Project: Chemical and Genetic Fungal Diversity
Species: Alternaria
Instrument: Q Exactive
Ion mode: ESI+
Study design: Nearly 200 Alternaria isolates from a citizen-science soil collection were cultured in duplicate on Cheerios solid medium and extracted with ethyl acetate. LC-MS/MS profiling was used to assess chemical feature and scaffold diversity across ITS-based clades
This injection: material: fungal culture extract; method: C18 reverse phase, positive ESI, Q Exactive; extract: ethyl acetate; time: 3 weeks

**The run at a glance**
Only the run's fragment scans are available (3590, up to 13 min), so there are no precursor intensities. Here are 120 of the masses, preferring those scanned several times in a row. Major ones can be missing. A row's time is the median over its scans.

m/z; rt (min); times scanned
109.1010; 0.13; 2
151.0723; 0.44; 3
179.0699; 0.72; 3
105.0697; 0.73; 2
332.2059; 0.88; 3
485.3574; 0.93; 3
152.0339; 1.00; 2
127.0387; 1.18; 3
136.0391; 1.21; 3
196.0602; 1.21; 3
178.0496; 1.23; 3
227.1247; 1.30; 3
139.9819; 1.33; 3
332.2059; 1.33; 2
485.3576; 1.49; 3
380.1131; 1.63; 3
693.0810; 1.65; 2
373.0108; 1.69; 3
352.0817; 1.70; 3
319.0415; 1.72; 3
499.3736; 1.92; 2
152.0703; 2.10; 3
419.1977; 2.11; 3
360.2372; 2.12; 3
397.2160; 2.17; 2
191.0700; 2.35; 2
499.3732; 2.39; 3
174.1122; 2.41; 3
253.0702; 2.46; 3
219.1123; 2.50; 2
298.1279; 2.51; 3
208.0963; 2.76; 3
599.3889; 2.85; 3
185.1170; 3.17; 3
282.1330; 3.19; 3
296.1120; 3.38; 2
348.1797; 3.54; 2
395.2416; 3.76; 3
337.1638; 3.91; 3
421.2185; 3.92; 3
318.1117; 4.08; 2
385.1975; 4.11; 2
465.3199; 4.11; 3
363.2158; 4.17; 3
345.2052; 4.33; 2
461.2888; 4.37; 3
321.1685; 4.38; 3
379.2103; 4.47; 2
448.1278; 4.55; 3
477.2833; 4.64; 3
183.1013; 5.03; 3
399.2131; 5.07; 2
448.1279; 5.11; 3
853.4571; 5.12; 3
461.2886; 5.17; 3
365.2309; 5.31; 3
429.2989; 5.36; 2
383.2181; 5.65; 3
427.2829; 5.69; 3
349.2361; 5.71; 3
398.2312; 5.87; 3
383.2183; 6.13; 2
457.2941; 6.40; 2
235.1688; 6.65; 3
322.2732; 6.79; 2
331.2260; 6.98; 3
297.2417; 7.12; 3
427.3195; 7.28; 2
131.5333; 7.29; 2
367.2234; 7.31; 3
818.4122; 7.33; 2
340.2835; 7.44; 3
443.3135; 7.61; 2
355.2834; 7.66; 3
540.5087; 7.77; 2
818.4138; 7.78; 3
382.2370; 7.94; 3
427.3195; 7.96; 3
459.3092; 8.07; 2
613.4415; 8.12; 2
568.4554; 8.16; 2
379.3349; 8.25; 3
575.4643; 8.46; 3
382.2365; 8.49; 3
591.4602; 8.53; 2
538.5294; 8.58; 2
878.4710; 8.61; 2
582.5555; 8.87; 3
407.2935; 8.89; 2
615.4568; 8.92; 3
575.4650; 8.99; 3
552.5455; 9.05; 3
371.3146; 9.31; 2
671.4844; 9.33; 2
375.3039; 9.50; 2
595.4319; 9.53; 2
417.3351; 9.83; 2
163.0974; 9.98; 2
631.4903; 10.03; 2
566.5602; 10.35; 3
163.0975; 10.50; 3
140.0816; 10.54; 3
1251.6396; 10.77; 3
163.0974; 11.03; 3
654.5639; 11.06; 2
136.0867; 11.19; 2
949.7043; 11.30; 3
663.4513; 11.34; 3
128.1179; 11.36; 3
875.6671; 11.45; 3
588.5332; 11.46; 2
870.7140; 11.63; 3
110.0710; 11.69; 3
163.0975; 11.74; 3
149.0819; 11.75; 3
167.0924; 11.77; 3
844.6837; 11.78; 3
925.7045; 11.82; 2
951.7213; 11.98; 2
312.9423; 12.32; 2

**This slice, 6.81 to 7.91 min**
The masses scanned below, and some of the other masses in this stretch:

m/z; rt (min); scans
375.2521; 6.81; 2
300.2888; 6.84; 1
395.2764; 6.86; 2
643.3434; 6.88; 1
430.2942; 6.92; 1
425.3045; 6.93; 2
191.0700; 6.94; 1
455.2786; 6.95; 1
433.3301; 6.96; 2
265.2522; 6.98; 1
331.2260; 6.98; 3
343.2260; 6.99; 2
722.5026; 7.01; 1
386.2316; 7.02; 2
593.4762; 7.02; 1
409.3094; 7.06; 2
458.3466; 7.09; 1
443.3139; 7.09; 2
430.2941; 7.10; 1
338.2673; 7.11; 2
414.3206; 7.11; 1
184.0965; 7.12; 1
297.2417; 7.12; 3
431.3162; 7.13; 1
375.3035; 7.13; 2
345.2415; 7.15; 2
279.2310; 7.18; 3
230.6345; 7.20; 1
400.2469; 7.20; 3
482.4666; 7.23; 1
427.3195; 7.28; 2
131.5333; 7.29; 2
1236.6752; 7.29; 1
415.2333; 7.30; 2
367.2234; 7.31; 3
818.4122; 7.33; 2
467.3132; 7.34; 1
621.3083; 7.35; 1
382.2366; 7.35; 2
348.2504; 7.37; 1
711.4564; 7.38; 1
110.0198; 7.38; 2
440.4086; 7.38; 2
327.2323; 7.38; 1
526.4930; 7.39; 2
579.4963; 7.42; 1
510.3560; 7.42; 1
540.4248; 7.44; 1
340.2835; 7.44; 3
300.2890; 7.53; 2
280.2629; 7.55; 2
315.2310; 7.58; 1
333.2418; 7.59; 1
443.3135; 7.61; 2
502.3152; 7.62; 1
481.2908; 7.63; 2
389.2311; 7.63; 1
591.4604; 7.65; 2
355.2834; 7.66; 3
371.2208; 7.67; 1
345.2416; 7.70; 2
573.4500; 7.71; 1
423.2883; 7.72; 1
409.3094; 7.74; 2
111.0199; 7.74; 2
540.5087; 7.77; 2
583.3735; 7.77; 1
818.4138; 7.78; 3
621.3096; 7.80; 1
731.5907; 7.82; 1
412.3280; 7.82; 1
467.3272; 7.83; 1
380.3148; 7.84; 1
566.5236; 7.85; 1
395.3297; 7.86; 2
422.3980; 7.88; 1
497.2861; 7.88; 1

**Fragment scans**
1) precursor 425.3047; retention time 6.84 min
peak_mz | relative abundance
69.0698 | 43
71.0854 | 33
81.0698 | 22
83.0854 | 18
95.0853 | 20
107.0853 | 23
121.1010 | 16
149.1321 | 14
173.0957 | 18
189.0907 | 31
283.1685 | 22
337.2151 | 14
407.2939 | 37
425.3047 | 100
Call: Composition C28H41O3+; not identified further.
Peaks: 69.0698 = C5H9+ | 71.0854 = C5H11+ | 81.0698 = C6H9+ | 83.0854 = C6H11+ | 95.0853 = C7H11+ | 107.0853 = C8H11+ | 149.1321 = C11H17+ | 173.0957 = C12H13O+ | 189.0907 = C12H13O2+ | 283.1685 = C19H23O2+ | 337.2151 = C23H29O2+ (C5H12O lost) | 407.2939 = C28H39O2+ (H2O lost) | 425.3047 = C28H41O3+ precursor

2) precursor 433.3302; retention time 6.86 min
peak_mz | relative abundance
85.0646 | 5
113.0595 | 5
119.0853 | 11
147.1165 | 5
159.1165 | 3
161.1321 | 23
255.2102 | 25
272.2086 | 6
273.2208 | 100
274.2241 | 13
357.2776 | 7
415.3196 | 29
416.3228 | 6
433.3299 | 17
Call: Likely formula C27H44O4 ([M+H]+, ion C27H45O4+).
Peaks: 85.0646 = C5H9O+ | 113.0595 = C6H9O2+ | 119.0853 = C9H11+ | 147.1165 = C11H15+ | 161.1321 = C12H17+ | 255.2102 = C19H27+ | 273.2208 = C19H29O+ | 357.2776 = C24H37O2+ (C3H8O2 lost) | 415.3196 = C27H43O3+ (H2O lost) | 433.3299 = C27H45O4+ precursor

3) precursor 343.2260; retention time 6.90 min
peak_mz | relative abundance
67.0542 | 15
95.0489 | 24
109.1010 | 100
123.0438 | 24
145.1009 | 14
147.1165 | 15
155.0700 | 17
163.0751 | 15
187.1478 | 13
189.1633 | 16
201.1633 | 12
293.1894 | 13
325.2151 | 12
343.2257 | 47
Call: Composition C22H31O3+; not identified further.
Peaks: 67.0542 = C5H7+ | 95.0489 = C6H7O+ | 109.1010 = C8H13+ | 123.0438 = C7H7O2+ | 145.1009 = C11H13+ | 147.1165 = C11H15+ | 155.0700 = C8H11O3+ | 163.0751 = C10H11O2+ | 187.1478 = C14H19+ | 189.1633 = C14H21+ | 201.1633 = C15H21+ | 293.1894 = C21H25O+ | 325.2151 = C22H29O2+ (H2O lost) | 343.2257 = C22H31O3+ precursor

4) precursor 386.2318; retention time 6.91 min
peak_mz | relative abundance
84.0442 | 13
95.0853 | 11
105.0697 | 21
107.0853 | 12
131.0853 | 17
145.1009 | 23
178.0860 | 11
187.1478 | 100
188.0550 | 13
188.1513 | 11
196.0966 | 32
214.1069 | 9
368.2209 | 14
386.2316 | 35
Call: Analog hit: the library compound | CC=CC=CC1C=CC2CC(C)CCC2C1(C)C(=O)c1c(O)[nH]c(C(C)O)c1O | [M+H]+ | delta -14.0157 | -CH2. 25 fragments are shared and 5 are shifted. That gives C23H31NO4 ([M+H]+). Most simply one CH2 fewer (demethylated form or lower homolog), position undetermined. Treat the relationship as a lead only.
Peaks: 84.0442 = C4H6NO+ | 95.0853 = C7H11+ | 105.0697 = C8H9+ | 107.0853 = C8H11+ | 131.0853 = C10H11+ | 145.1009 = C11H13+ | 178.0860 = C10H12NO2+ | 187.1478 = C14H19+ | 196.0966 = C10H14NO3+ | 368.2209 = C23H30NO3+ (H2O lost) | 386.2316 = C23H32NO4+ precursor

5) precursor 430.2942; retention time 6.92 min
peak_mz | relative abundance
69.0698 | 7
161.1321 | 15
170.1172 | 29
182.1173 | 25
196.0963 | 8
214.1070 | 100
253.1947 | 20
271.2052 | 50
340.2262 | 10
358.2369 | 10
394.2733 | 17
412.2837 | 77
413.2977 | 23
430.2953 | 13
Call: [M+H]+ of C26H39NO4; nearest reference CCC(C)c1c(O)c(C(=O)C2C3C(C)CC(C)CC3C=CC2C2(C)OC2C)c(O)n1C, or a close isomer.
Peaks: 69.0698 = C5H9+ | 161.1321 = C12H17+ | 170.1172 = C9H16NO2+ | 182.1173 = C10H16NO2+ | 196.0963 = C10H14NO3+ | 214.1070 = C10H16NO4+ | 340.2262 = C22H30NO2+ (C4H10O2 lost) | 358.2369 = C22H32NO3+ (C4H8O lost) | 394.2733 = C26H36NO2+ (2 H2O lost) | 412.2837 = C26H38NO3+ (H2O lost) | 430.2953 = C26H40NO4+ precursor

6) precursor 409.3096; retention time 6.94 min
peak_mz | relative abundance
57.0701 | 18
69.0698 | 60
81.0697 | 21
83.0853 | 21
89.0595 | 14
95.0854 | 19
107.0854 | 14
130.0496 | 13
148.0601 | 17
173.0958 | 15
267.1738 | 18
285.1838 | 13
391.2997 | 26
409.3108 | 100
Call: Composition C28H41O2+; not identified further.
Peaks: 57.0701 = C4H9+ | 69.0698 = C5H9+ | 81.0697 = C6H9+ | 83.0853 = C6H11+ | 95.0854 = C7H11+ | 107.0854 = C8H11+ | 173.0958 = C12H13O+ | 267.1738 = C19H23O+ | 285.1838 = C19H25O2+ | 391.2997 = C28H39O+ (H2O lost) | 409.3108 = C28H41O2+ precursor

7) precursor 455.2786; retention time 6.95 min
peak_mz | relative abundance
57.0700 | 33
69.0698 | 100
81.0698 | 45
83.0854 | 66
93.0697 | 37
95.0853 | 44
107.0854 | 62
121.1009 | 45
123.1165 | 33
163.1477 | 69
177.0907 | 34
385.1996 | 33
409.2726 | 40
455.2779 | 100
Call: Composition C28H39O5+; not identified further.
Peaks: 57.0700 = C4H9+ | 69.0698 = C5H9+ | 81.0698 = C6H9+ | 83.0854 = C6H11+ | 93.0697 = C7H9+ | 95.0853 = C7H11+ | 107.0854 = C8H11+ | 123.1165 = C9H15+ | 163.1477 = C12H19+ | 177.0907 = C11H13O2+ | 385.1996 = C23H29O5+ (C5H10 lost) | 409.2726 = C27H37O3+ (CH2O2 lost) | 455.2779 = C28H39O5+ precursor

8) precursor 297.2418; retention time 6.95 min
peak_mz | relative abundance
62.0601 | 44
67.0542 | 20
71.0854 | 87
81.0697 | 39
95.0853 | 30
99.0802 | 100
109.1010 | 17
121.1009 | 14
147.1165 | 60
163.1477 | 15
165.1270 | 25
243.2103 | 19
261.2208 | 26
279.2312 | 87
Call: Composition C18H33O3+; not identified further.
Peaks: 67.0542 = C5H7+ | 71.0854 = C5H11+ | 81.0697 = C6H9+ | 95.0853 = C7H11+ | 99.0802 = C6H11O+ | 109.1010 = C8H13+ | 147.1165 = C11H15+ | 163.1477 = C12H19+ | 165.1270 = C11H17O+ | 243.2103 = C18H27+ (3 H2O lost) | 261.2208 = C18H29O+ (2 H2O lost) | 279.2312 = C18H31O2+ (H2O lost)

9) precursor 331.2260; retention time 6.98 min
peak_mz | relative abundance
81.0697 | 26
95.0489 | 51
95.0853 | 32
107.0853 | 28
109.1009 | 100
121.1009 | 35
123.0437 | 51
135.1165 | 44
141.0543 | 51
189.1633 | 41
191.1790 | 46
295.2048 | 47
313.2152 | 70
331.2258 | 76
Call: Likely formula C21H30O3 ([M+H]+, ion C21H31O3+).
Peaks: 81.0697 = C6H9+ | 95.0489 = C6H7O+ | 95.0853 = C7H11+ | 107.0853 = C8H11+ | 109.1009 = C8H13+ | 123.0437 = C7H7O2+ | 135.1165 = C10H15+ | 141.0543 = C7H9O3+ | 189.1633 = C14H21+ | 191.1790 = C14H23+ | 295.2048 = C21H27O+ (2 H2O lost) | 313.2152 = C21H29O2+ (H2O lost) | 331.2258 = C21H31O3+ precursor

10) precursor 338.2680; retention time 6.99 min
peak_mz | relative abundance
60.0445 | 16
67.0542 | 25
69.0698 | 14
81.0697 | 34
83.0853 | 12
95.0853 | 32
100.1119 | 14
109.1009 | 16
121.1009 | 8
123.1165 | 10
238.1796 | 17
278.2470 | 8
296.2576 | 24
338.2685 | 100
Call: Composition C20H36NO3+; not identified further.
Peaks: 60.0445 = C2H6NO+ | 67.0542 = C5H7+ | 69.0698 = C5H9+ | 81.0697 = C6H9+ | 83.0853 = C6H11+ | 95.0853 = C7H11+ | 100.1119 = C6H14N+ | 109.1009 = C8H13+ | 123.1165 = C9H15+ | 238.1796 = C14H24NO2+ | 278.2470 = C18H32NO+ (C2H4O2 lost) | 296.2576 = C18H34NO2+ (C2H2O lost) | 338.2685 = C20H36NO3+ precursor

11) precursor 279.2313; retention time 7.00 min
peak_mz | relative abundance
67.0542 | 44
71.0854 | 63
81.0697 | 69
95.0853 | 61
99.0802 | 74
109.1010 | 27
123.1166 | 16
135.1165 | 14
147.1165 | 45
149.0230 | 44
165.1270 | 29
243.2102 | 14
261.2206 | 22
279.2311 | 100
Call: Composition C18H31O2+; not identified further. Class: Fatty Acyls.
Peaks: 67.0542 = C5H7+ | 71.0854 = C5H11+ | 81.0697 = C6H9+ | 95.0853 = C7H11+ | 99.0802 = C6H11O+ | 109.1010 = C8H13+ | 123.1166 = C9H15+ | 135.1165 = C10H15+ | 147.1165 = C11H15+ | 165.1270 = C11H17O+ | 243.2102 = C18H27+ (2 H2O lost) | 261.2206 = C18H29O+ (H2O lost) | 279.2311 = C18H31O2+ precursor

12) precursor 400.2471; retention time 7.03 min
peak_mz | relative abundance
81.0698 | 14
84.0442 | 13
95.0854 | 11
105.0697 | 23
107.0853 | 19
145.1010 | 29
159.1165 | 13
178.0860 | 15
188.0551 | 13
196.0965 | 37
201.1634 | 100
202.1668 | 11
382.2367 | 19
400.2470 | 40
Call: Formula C24H33NO4, ion [M+H]+. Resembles Altersetin (CC=CC=CC1C=CC2CC(C)CCC2C1(C)C(O)=C1C(=O)C(C(C)O)N=C1O) but not peak for peak; possibly an isomer. The spectrum does not separate it from CC=CC=CC1C=CC2CC(C)CCC2C1(C)C(=O)c1c(O)[nH]c(C(C)O)c1O.
Peaks: 81.0698 = C6H9+ | 84.0442 = C4H6NO+ | 95.0854 = C7H11+ | 105.0697 = C8H9+ | 107.0853 = C8H11+ | 145.1010 = C11H13+ | 159.1165 = C12H15+ | 178.0860 = C10H12NO2+ | 196.0965 = C10H14NO3+ | 201.1634 = C15H21+ | 382.2367 = C24H32NO3+ (H2O lost) | 400.2470 = C24H34NO4+ precursor

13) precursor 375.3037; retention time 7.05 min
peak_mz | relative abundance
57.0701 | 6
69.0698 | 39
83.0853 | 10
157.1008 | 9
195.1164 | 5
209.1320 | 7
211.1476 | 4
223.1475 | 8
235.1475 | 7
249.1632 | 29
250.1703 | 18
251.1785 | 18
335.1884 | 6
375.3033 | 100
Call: Composition C28H39+; not identified further.
Peaks: 57.0701 = C4H9+ | 69.0698 = C5H9+ | 83.0853 = C6H11+ | 157.1008 = C12H13+ | 195.1164 = C15H15+ | 209.1320 = C16H17+ | 211.1476 = C16H19+ | 223.1475 = C17H19+ | 235.1475 = C18H19+ | 249.1632 = C19H21+ | 250.1703 = C19H22+• | 251.1785 = C19H23+ | 375.3033 = C28H39+ precursor

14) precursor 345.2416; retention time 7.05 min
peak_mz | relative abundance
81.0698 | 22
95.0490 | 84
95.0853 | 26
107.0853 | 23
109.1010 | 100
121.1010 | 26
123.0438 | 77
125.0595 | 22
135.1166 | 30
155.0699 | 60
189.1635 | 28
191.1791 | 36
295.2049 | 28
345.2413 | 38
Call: Composition C22H33O3+; not identified further. Class: Prenol lipids.
Peaks: 81.0698 = C6H9+ | 95.0490 = C6H7O+ | 95.0853 = C7H11+ | 107.0853 = C8H11+ | 109.1010 = C8H13+ | 123.0438 = C7H7O2+ | 125.0595 = C7H9O2+ | 135.1166 = C10H15+ | 155.0699 = C8H11O3+ | 189.1635 = C14H21+ | 191.1791 = C14H23+ | 295.2049 = C21H27O+ | 345.2413 = C22H33O3+ precursor

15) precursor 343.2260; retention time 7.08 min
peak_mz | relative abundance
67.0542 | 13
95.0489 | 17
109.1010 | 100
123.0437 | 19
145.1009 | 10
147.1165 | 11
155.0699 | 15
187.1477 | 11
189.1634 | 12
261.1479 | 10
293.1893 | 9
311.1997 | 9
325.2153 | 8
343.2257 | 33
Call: Composition C22H31O3+; not identified further.
Peaks: 67.0542 = C5H7+ | 95.0489 = C6H7O+ | 109.1010 = C8H13+ | 123.0437 = C7H7O2+ | 145.1009 = C11H13+ | 147.1165 = C11H15+ | 155.0699 = C8H11O3+ | 187.1477 = C14H19+ | 189.1634 = C14H21+ | 261.1479 = C16H21O3+ (C6H10 lost) | 293.1893 = C21H25O+ | 311.1997 = C21H27O2+ (CH4O lost) | 325.2153 = C22H29O2+ (H2O lost) | 343.2257 = C22H31O3+ precursor

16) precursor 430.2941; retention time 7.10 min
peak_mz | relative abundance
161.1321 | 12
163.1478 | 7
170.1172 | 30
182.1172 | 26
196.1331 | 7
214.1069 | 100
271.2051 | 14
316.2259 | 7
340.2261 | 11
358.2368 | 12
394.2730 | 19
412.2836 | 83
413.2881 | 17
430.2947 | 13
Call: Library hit: CCC(C)c1c(O)c(C(=O)C2C3C(C)CC(C)CC3C=CC2C2(C)OC2C)c(O)n1C; C26H39NO4; [M+H]+.
Peaks: 161.1321 = C12H17+ | 163.1478 = C12H19+ | 170.1172 = C9H16NO2+ | 182.1172 = C10H16NO2+ | 196.1331 = C11H18NO2+ | 214.1069 = C10H16NO4+ | 316.2259 = C20H30NO2+ | 340.2261 = C22H30NO2+ (C4H10O2 lost) | 358.2368 = C22H32NO3+ (C4H8O lost) | 394.2730 = C26H36NO2+ (2 H2O lost) | 412.2836 = C26H38NO3+ (H2O lost) | 430.2947 = C26H40NO4+ precursor

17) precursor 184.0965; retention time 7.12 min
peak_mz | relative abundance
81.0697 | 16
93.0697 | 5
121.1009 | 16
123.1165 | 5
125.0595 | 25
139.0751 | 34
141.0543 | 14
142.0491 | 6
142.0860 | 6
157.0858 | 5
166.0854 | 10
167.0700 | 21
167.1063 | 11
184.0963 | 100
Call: Composition C9H14NO3+; not identified further.
Peaks: 81.0697 = C6H9+ | 93.0697 = C7H9+ (C2H5NO3 lost) | 125.0595 = C7H9O2+ (C2H5NO lost) | 139.0751 = C8H11O2+ (CH3NO lost) | 141.0543 = C7H9O3+ (C2H5N lost) | 142.0491 = C6H8NO3+ (C3H6 lost) | 142.0860 = C7H12NO2+ (C2H2O lost) | 157.0858 = C8H13O3+ (HCN lost) | 166.0854 = C9H12NO2+ (H2O lost) | 167.0700 = C9H11O3+ (NH3 lost) | 184.0963 = C9H14NO3+ precursor

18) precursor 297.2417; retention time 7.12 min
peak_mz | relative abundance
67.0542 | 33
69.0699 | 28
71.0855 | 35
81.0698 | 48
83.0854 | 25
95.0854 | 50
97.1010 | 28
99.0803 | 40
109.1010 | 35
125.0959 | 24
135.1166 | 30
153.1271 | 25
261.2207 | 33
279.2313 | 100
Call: Composition C18H33O3+; not identified further.
Peaks: 67.0542 = C5H7+ | 69.0699 = C5H9+ | 71.0855 = C5H11+ | 81.0698 = C6H9+ | 83.0854 = C6H11+ | 95.0854 = C7H11+ | 97.1010 = C7H13+ | 99.0803 = C6H11O+ | 109.1010 = C8H13+ | 125.0959 = C8H13O+ | 135.1166 = C10H15+ | 153.1271 = C10H17O+ | 261.2207 = C18H29O+ (2 H2O lost) | 279.2313 = C18H31O2+ (H2O lost)

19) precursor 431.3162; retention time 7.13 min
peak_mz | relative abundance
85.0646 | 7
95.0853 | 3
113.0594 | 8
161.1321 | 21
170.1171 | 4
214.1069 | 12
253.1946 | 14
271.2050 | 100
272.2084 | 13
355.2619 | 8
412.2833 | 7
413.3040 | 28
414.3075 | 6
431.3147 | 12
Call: Likely formula C27H42O4 ([M+H]+, ion C27H43O4+).
Peaks: 85.0646 = C5H9O+ | 113.0594 = C6H9O2+ | 161.1321 = C12H17+ | 253.1946 = C19H25+ | 271.2050 = C19H27O+ | 355.2619 = C24H35O2+ (C3H8O2 lost) | 413.3040 = C27H41O3+ (H2O lost) | 431.3147 = C27H43O4+ precursor

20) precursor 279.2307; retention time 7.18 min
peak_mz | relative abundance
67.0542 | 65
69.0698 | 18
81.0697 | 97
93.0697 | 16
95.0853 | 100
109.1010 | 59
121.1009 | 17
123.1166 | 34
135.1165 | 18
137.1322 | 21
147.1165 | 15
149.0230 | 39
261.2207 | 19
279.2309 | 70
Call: Composition C18H31O2+; not identified further. Class: Fatty Acyls. May be an in-source fragment.
Peaks: 67.0542 = C5H7+ | 69.0698 = C5H9+ | 81.0697 = C6H9+ | 93.0697 = C7H9+ | 95.0853 = C7H11+ | 109.1010 = C8H13+ | 123.1166 = C9H15+ | 135.1165 = C10H15+ | 137.1322 = C10H17+ | 147.1165 = C11H15+ | 261.2207 = C18H29O+ (H2O lost) | 279.2309 = C18H31O2+ precursor

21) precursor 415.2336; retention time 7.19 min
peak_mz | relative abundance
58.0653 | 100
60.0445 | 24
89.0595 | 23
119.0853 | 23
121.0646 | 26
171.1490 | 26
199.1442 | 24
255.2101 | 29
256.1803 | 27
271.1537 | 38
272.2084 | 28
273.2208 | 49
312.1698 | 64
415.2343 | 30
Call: Tentoxin, CC(C)CC1NC(=O)C(C)N(C)C(=O)CNC(=O)C(=Cc2ccccc2)N(C)C1=O or a close isomer (C22H30N4O4, [M+H]+).
Chance of each structure for C22H30N4O4 [M+H]+: Tentoxin, CC(C)CC1NC(=O)C(C)N(C)C(=O)CNC(=O)C(=Cc2ccccc2)N(C)C1=O 0.48 | CC(C)CC1NC(=O)C(=Cc2ccccc2)N(C)C(=O)CNC(=O)C(C)N(C)C1=O 0.06 | CCCCC1NC(=O)C(C)N(C)C(=O)CNC(=O)C(=Cc2ccccc2)N(C)C1=O 0.04 | something else 0.42
Peaks: 58.0653 = C3H8N+ | 60.0445 = C2H6NO+ | 119.0853 = C9H11+ | 121.0646 = C8H9O+ | 171.1490 = C9H19N2O+ | 199.1442 = C10H19N2O2+ | 255.2101 = C19H27+ | 256.1803 = C16H22N3+ | 273.2208 = C19H29O+ | 312.1698 = C18H22N3O2+ | 415.2343 = C22H31N4O4+ precursor

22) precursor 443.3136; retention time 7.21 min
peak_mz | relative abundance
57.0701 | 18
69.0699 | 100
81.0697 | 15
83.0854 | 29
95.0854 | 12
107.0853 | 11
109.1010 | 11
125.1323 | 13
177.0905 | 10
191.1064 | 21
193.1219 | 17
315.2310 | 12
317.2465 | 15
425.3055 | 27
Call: Composition C28H43O4+; not identified further.
Peaks: 57.0701 = C4H9+ | 69.0699 = C5H9+ | 81.0697 = C6H9+ | 83.0854 = C6H11+ | 95.0854 = C7H11+ | 107.0853 = C8H11+ | 109.1010 = C8H13+ | 125.1323 = C9H17+ | 177.0905 = C11H13O2+ | 191.1064 = C12H15O2+ | 193.1219 = C12H17O2+ | 315.2310 = C21H31O2+ | 317.2465 = C21H33O2+ | 425.3055 = C28H41O3+ (H2O lost)

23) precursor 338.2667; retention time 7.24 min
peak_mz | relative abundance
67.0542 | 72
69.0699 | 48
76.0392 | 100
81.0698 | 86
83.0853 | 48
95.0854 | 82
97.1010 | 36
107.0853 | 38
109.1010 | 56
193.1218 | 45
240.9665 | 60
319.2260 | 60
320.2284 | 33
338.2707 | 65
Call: C20H35NO3, [M+H]+: FA 18:2 amide of glycine or an isomer (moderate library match). The chain is known only by its carbons and double bonds. Belongs to N-acyl amide.
Peaks: 67.0542 = C5H7+ | 69.0699 = C5H9+ | 76.0392 = C2H6NO2+ | 81.0698 = C6H9+ | 83.0853 = C6H11+ | 95.0854 = C7H11+ | 97.1010 = C7H13+ | 107.0853 = C8H11+ | 109.1010 = C8H13+ | 338.2707 = C20H36NO3+ precursor

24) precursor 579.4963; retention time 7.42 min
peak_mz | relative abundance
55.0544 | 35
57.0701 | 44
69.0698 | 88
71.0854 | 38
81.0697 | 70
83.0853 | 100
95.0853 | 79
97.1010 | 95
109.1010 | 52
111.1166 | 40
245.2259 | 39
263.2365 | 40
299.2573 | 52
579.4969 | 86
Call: Composition C36H67O5+; not identified further. This ion alone may not settle the call.
Peaks: 55.0544 = C4H7+ | 57.0701 = C4H9+ | 69.0698 = C5H9+ | 71.0854 = C5H11+ | 81.0697 = C6H9+ | 83.0853 = C6H11+ | 95.0853 = C7H11+ | 97.1010 = C7H13+ | 109.1010 = C8H13+ | 111.1166 = C8H15+ | 245.2259 = C18H29+ | 263.2365 = C18H31O+ | 299.2573 = C18H35O3+ | 579.4969 = C36H67O5+ precursor

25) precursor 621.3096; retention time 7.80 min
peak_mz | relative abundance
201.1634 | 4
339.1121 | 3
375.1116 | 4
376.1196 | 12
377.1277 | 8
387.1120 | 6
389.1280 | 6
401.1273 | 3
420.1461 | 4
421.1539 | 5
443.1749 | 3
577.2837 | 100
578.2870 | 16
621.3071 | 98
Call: Formula candidates: C29H49O14+ 0.63. If right, neutral C29H48O14, [M+H]+. Assuming C29H49O14+: fragments: 577.2837 C27H45O13+, 421.1539 C14H29O14+, 389.1280 C13H25O13+, 387.1120 C13H23O13+, 377.1277 C12H25O13+, 375.1116 C12H23O13+, 201.1634 C15H21+. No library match.

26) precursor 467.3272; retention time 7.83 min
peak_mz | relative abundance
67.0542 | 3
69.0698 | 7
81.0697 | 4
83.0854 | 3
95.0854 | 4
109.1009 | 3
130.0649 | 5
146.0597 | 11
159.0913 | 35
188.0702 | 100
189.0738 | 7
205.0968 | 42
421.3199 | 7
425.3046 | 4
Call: Likely formula C29H42N2O3 ([M+H]+, ion C29H43N2O3+). Class: Carboxylic acids and derivatives.
Peaks: 69.0698 = C5H9+ | 81.0697 = C6H9+ | 95.0854 = C7H11+ | 130.0649 = C9H8N+ | 146.0597 = C9H8NO+ | 159.0913 = C10H11N2+ | 188.0702 = C11H10NO2+ | 205.0968 = C11H13N2O2+ | 421.3199 = C28H41N2O+ (CH2O2 lost)

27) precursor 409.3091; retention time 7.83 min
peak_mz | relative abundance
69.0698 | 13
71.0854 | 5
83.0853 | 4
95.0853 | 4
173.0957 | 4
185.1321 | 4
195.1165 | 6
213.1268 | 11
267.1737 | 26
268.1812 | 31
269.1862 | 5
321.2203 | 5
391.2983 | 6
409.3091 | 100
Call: Best ion formula, uncertain: C28H41O2+.
Peaks: 69.0698 = C5H9+ | 71.0854 = C5H11+ | 83.0853 = C6H11+ | 95.0853 = C7H11+ | 173.0957 = C12H13O+ | 185.1321 = C14H17+ | 195.1165 = C15H15+ | 213.1268 = C15H17O+ | 267.1737 = C19H23O+ | 268.1812 = C19H24O+• | 321.2203 = C23H29O+ (C5H12O lost) | 391.2983 = C28H39O+ (H2O lost) | 409.3091 = C28H41O2+ precursor

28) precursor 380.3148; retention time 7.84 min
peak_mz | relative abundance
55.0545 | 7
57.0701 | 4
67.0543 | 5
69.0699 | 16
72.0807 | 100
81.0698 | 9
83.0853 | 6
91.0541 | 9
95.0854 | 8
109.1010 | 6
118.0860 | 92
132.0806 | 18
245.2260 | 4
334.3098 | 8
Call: Likely formula C23H41NO3 ([M+H]+, ion C23H42NO3+). Class: Carboxylic acids and derivatives.
Peaks: 55.0545 = C4H7+ | 67.0543 = C5H7+ | 69.0699 = C5H9+ | 72.0807 = C4H10N+ | 81.0698 = C6H9+ | 83.0853 = C6H11+ | 91.0541 = C7H7+ | 95.0854 = C7H11+ | 109.1010 = C8H13+ | 118.0860 = C5H12NO2+ | 132.0806 = C9H10N+ | 334.3098 = C22H40NO+ (CH2O2 lost)

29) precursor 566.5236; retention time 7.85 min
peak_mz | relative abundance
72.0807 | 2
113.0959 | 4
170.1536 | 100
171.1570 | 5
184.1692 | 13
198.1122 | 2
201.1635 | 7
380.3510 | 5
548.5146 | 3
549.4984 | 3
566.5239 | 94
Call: Likely formula C34H67N3O3 ([M+H]+, ion C34H68N3O3+). Class: Fatty Acyls.
Peaks: 113.0959 = C7H13O+ | 170.1536 = C10H20NO+ | 184.1692 = C11H22NO+ | 201.1635 = C15H21+ | 380.3510 = C24H46NO2+ | 566.5239 = C34H68N3O3+ precursor

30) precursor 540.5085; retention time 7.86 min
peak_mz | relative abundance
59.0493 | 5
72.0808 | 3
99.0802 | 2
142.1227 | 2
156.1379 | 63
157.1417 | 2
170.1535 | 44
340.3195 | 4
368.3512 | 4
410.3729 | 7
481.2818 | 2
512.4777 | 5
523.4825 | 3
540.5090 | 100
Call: Formula only (level 4): C32H65N3O3, [M+H]+.
Peaks: 59.0493 = C3H7O+ | 72.0808 = C4H10N+ | 156.1379 = C9H18NO+ | 170.1535 = C10H20NO+ | 340.3195 = C21H42NO2+ | 368.3512 = C23H46NO2+ | 410.3729 = C24H48N3O2+ | 512.4777 = C30H62N3O3+ (C2H4 lost) | 523.4825 = C32H63N2O3+ (NH3 lost) | 540.5090 = C32H66N3O3+ precursor

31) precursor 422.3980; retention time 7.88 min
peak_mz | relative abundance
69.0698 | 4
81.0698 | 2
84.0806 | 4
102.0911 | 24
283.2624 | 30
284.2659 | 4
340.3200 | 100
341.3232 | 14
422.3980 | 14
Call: Composition C27H52NO2+; not identified further.
Peaks: 69.0698 = C5H9+ | 84.0806 = C5H10N+ | 102.0911 = C5H12NO+ | 283.2624 = C18H35O2+ | 340.3200 = C21H42NO2+ (C6H10 lost) | 422.3980 = C27H52NO2+ precursor

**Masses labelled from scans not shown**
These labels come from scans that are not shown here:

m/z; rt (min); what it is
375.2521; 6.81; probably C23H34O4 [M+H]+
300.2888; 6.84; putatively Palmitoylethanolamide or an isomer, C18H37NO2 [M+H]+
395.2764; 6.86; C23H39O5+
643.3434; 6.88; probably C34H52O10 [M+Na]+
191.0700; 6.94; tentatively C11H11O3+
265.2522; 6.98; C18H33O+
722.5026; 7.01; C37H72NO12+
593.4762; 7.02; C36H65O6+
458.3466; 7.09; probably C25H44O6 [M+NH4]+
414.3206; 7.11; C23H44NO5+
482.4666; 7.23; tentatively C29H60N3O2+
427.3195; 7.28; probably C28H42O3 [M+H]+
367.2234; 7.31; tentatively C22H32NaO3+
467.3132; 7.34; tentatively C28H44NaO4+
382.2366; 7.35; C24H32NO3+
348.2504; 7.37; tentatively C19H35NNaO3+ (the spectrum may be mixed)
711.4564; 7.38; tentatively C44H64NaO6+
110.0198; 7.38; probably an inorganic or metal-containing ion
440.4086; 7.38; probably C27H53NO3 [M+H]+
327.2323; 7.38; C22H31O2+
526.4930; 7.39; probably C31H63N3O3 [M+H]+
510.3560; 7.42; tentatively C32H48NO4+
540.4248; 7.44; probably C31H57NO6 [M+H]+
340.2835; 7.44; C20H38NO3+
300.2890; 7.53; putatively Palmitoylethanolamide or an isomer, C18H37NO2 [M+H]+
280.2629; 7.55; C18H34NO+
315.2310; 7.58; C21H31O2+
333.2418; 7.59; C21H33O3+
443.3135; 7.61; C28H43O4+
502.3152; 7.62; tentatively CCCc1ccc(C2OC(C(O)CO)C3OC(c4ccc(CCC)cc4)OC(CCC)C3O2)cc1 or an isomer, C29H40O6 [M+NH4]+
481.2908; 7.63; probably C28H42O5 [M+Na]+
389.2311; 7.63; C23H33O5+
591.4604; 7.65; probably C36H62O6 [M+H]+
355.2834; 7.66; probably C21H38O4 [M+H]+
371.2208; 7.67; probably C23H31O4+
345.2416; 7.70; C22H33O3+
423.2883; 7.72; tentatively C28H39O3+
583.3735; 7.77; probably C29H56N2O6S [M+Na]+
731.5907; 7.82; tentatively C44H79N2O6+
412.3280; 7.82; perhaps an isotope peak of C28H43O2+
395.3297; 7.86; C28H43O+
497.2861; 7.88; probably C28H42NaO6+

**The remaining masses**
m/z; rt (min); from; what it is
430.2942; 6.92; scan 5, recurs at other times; tentatively CCC(C)c1c(O)c(C(=O)C2C3C(C)CC(C)CC3C=CC2C2(C)OC2C)c(O)n1C or an isomer, C26H39NO4 [M+H]+ (perhaps background, or a peak's tail)
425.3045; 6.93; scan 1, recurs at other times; C28H41O3+ (perhaps background, or a peak's tail)
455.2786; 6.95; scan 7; C28H39O5+
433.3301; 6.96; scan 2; probably C27H44O4 [M+H]+
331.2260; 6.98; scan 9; probably C21H30O3 [M+H]+
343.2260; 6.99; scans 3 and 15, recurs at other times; C22H31O3+ (perhaps background, or a peak's tail)
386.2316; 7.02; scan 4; probably C23H31NO4 [M+H]+
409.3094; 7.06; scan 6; C28H41O2+
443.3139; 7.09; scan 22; C28H43O4+
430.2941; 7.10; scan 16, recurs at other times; putatively CCC(C)c1c(O)c(C(=O)C2C3C(C)CC(C)CC3C=CC2C2(C)OC2C)c(O)n1C, C26H39NO4 [M+H]+ (perhaps background, or a peak's tail)
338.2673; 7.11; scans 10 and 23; tentatively FA 18:2 amide of glycine or an isomer, C20H35NO3 [M+H]+
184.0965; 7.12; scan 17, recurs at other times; C9H14NO3+ (perhaps background, or a peak's tail)
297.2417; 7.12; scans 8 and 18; C18H33O3+
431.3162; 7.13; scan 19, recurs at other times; probably C27H42O4 [M+H]+ (perhaps background, or a peak's tail)
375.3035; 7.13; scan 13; C28H39+
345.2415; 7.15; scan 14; C22H33O3+
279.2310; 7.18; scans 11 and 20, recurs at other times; C18H31O2+ (perhaps background, or a peak's tail)
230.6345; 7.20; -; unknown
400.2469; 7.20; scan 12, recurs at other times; tentatively Altersetin or an isomer, C24H33NO4 [M+H]+ (perhaps background, or a peak's tail)
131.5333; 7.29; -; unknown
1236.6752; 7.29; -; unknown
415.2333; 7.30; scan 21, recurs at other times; Tentoxin or an isomer, C22H30N4O4 [M+H]+ (perhaps background, or a peak's tail)
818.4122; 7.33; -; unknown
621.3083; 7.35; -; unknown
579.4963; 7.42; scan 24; probably C36H67O5+
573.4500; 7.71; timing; probably [M+H-H2O]+ of the molecule that gives 591.4604 (C36H62O6)
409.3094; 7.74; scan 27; tentatively C28H41O2+
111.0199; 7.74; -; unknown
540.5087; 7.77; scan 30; probably C32H65N3O3 [M+H]+
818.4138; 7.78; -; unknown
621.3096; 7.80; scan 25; unknown
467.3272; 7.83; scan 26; probably C29H42N2O3 [M+H]+
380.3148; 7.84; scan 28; probably C23H41NO3 [M+H]+
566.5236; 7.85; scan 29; probably C34H67N3O3 [M+H]+
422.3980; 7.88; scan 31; C27H52NO2+

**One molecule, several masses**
- At 7.65 min, 2 masses probably come from one molecule, C36H62O6: 591.4604 [M+H]+ and 573.4500 [M+H-H2O]+.